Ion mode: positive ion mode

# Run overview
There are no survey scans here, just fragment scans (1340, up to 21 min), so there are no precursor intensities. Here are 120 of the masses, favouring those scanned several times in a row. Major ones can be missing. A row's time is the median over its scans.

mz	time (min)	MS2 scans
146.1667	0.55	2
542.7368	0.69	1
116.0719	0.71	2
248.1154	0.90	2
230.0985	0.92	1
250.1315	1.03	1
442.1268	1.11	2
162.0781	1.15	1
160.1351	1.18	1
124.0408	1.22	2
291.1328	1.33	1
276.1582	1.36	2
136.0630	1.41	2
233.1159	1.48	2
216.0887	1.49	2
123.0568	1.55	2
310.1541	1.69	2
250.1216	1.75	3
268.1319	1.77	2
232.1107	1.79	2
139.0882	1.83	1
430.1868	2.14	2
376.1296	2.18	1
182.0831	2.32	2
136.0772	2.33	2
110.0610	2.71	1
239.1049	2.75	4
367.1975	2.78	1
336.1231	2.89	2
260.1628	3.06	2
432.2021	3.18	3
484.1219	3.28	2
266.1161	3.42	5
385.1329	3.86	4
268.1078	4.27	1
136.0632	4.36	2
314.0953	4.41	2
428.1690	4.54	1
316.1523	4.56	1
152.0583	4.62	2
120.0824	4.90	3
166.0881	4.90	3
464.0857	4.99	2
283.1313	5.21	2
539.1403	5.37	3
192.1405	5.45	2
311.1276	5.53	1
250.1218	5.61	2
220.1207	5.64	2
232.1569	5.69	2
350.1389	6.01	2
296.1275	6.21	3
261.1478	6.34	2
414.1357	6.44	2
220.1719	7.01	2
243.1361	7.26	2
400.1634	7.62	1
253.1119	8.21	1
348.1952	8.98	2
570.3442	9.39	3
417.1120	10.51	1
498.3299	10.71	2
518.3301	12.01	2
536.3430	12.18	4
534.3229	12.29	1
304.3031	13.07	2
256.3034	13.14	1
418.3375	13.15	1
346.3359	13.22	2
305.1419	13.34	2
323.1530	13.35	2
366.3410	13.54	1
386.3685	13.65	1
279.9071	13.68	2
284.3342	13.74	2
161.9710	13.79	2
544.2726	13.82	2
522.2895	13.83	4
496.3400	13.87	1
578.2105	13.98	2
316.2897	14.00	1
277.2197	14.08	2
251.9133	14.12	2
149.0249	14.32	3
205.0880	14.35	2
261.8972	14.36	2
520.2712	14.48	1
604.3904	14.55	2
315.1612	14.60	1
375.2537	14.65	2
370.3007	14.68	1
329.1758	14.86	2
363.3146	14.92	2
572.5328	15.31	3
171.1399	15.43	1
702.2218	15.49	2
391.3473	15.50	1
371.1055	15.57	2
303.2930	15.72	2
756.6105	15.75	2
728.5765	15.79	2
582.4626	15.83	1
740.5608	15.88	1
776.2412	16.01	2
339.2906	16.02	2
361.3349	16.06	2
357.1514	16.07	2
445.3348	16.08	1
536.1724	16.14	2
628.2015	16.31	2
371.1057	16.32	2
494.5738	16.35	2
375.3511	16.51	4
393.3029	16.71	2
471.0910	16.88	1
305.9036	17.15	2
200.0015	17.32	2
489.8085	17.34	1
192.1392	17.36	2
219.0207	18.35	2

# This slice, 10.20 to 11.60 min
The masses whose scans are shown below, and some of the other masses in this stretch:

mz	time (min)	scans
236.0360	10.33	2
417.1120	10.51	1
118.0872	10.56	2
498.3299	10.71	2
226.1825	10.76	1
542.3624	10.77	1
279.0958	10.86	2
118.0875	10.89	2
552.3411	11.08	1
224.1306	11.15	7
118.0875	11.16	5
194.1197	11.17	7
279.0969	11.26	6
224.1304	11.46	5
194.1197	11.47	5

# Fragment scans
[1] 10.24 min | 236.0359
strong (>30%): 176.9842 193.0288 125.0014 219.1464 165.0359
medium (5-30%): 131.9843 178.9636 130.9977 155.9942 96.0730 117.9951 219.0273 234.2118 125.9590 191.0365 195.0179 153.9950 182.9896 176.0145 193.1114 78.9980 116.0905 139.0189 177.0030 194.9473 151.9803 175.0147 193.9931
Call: Precursor loses HNCO to 193.0288, C2H4O2 to 176.0145. No confident formula. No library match.

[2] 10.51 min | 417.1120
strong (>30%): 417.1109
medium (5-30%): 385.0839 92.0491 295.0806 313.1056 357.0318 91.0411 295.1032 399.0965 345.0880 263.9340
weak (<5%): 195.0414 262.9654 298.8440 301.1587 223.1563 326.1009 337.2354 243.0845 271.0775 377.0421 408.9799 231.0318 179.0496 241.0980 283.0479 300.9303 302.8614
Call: Precursor loses H2O to 399.0965, CH4O to 385.0839. No confident formula. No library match.

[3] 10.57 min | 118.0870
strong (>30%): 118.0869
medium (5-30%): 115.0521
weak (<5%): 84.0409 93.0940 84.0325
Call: Ion formula probably C5H12NO2+.

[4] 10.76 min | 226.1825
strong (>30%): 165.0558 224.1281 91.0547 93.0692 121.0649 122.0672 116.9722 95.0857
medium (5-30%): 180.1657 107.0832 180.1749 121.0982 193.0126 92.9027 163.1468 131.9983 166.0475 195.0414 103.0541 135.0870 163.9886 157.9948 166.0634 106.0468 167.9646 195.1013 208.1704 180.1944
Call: Ion formula probably C13H24NO2+. Some main peaks are unassigned, so the spectrum may be mixed.

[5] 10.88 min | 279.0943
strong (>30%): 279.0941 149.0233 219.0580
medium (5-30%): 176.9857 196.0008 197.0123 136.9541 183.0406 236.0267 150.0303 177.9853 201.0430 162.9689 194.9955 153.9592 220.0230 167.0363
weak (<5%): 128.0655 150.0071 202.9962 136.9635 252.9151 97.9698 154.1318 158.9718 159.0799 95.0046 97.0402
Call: Precursor loses C6H6 to 201.0430. Ranked ion formulas (unconfirmed): C12H15N4O2S+ 0.12. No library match.

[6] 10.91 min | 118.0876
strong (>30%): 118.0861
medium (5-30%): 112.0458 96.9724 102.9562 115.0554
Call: Ion formula probably C5H12NO2+.

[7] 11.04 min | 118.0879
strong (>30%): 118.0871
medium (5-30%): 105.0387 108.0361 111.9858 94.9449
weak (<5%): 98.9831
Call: Ion formula probably C5H12NO2+.

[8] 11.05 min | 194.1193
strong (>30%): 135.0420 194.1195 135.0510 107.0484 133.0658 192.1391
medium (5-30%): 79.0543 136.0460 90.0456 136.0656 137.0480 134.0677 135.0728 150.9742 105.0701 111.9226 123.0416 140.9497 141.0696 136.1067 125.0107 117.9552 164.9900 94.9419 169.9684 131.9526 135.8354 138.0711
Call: C11H16NO2+; most likely C11H15NO2 as [M+H]+. No structure assigned. Some main peaks are unassigned, so the spectrum may be mixed.

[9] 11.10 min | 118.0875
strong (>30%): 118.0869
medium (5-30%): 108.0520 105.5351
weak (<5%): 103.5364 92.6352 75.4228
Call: Ion formula probably C5H12NO2+. A better scan would help confirm this.

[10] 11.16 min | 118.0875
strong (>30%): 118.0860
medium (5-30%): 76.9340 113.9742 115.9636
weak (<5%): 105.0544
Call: Ion formula probably C5H12NO2+.

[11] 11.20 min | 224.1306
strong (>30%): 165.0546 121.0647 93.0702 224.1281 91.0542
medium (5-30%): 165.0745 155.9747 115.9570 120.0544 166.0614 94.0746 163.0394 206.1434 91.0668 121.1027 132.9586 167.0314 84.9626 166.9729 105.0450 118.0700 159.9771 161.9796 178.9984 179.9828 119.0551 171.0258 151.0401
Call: Ion formula probably C12H18NO3+. (p = 0.84).
Peaks:
91.0542 C7H7+
93.0702 C7H9+
121.0647 C8H9O+
121.1027 C9H13+
151.0401 C8H7O3+
165.0546 C9H9O3+
224.1281 precursor

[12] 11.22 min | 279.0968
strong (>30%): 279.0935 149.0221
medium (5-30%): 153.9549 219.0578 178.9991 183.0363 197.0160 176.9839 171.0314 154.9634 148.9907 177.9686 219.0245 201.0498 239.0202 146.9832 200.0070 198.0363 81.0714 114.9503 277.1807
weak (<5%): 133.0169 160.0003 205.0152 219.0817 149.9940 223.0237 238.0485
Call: Precursor loses C6H6 to 201.0498. Fragments with one fitting formula: 81.0714 C6H9+. No confident formula. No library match.

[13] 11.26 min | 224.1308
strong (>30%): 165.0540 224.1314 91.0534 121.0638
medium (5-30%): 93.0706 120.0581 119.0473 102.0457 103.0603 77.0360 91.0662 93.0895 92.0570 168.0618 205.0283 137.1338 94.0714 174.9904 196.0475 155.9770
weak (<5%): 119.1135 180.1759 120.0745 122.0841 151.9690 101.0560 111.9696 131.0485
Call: Precursor loses C3H9N to 165.0540. Ranked ion formulas (unconfirmed): C12H18NO3+ 0.72. The first would be C12H17NO3 as [M+H]+. Assuming C12H18NO3+: assigned product ions: 165.0540 C9H9O3+, 137.1338 C10H17+, 131.0485 C9H7O+, 121.0638 C8H9O+, 93.0706 C7H9+, 91.0534 C7H7+. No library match.

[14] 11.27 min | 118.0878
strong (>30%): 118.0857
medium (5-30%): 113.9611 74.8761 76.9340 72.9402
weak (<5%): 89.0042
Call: Ion formula probably C5H12NO2+.

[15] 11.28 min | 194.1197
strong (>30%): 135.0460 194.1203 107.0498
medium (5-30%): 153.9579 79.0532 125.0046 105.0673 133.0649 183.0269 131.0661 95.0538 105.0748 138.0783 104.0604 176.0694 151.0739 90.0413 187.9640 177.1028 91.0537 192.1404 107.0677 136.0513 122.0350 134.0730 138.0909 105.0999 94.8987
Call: Precursor loses C3H9N to 135.0460. Ranked ion formulas (unconfirmed): C11H16NO2+ 0.37. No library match.

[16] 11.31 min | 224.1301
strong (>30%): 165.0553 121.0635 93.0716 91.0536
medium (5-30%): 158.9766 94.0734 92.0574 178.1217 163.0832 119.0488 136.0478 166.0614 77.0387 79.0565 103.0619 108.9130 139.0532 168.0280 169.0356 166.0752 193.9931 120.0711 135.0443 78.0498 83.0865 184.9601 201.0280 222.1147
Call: Precursor loses CH2O2 to 178.1217, C3H9N to 165.0553. Ranked ion formulas (unconfirmed): C12H18NO3+ 0.85. The first would be C12H17NO3 as [M+H]+. Assuming C12H18NO3+: peaks explained: 178.1217 C11H16NO+, 165.0553 C9H9O3+, 139.0532 C11H7+, 135.0443 C8H7O2+, 121.0635 C8H9O+, 119.0488 C8H7O+, 93.0716 C7H9+, 91.0536 C7H7+, 83.0865 C6H11+, 77.0387 C6H5+. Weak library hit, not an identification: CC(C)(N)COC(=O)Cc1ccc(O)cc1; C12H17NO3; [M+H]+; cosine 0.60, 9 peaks.

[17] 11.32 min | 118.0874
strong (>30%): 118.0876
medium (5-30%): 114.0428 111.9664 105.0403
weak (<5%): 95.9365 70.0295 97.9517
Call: Ion formula probably C5H12NO2+. A better scan would help confirm this.

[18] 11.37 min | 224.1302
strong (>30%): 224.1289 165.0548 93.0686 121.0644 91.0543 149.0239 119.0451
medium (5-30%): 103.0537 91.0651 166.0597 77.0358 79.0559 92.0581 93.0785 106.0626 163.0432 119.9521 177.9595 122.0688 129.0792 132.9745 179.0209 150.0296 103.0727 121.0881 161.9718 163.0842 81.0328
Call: Precursor loses C3H9N to 165.0548. Fragments with one fitting formula: 79.0559 C6H7+. Ranked ion formulas (unconfirmed): C12H18NO3+ 0.44. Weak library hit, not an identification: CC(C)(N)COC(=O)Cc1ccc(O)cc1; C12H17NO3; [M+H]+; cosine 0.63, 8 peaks.

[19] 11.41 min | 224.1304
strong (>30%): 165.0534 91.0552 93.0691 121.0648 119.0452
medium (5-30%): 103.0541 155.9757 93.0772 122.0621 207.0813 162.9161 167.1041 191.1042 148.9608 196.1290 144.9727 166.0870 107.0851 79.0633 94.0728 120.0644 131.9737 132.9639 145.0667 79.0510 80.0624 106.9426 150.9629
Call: Precursor loses C3H9N to 165.0534. Ranked ion formulas (unconfirmed): C12H18NO3+ 0.63. The first would be C12H17NO3 as [M+H]+. Assuming C12H18NO3+: peaks explained: 166.0870 C9H12NO2+, 165.0534 C9H9O3+, 145.0667 C10H9O+, 122.0621 C7H8NO+, 121.0648 C8H9O+, 120.0644 C4H10NO3+, 107.0851 C8H11+, 103.0541 C8H7+, 93.0691 C7H9+, 91.0552 C7H7+. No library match.

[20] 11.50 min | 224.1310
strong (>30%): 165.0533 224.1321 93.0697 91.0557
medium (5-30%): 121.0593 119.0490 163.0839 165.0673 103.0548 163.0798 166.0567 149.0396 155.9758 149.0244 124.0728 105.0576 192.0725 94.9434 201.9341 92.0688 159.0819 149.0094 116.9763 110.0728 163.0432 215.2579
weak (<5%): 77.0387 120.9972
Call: Ranked ion formulas (unconfirmed): C12H18NO3+ 0.56. The first would be C12H17NO3 as [M+H]+. Assuming C12H18NO3+: fragment formulas: 165.0533 C9H9O3+, 159.0819 C11H11O+, 119.0490 C8H7O+, 103.0548 C8H7+, 93.0697 C7H9+, 92.0688 C3H10NO2+, 91.0557 C7H7+, 77.0387 C6H5+. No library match.

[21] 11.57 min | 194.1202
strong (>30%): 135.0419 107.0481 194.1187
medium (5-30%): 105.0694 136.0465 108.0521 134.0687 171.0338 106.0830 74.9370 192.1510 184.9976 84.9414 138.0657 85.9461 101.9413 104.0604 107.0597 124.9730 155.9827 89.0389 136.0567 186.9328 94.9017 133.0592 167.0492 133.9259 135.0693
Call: Ion formula probably C11H16NO2+. Some main peaks are unassigned, so the spectrum may be mixed.

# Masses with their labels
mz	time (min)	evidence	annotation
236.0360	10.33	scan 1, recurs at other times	not assigned (perhaps background, or a peak's tail)
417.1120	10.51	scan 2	not assigned
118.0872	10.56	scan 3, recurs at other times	tentatively C5H12NO2+ (perhaps background, or a peak's tail)
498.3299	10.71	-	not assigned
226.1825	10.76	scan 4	tentatively C13H24NO2+ (the spectrum may be mixed)
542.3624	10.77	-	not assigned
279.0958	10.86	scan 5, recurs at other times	not assigned (perhaps background, or a peak's tail)
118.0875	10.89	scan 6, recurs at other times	tentatively C5H12NO2+ (perhaps background, or a peak's tail)
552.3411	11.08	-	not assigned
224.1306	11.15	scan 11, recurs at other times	tentatively C12H18NO3+ (perhaps background, or a peak's tail)
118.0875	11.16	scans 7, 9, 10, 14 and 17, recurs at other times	tentatively C5H12NO2+ (perhaps background, or a peak's tail)
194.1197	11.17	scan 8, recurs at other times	probably C11H15NO2 [M+H]+ (the spectrum may be mixed) (perhaps background, or a peak's tail)
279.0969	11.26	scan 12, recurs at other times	not assigned (perhaps background, or a peak's tail)
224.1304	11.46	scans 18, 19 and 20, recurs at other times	not assigned (perhaps background, or a peak's tail)
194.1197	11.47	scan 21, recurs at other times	tentatively C11H16NO2+ (the spectrum may be mixed) (perhaps background, or a peak's tail)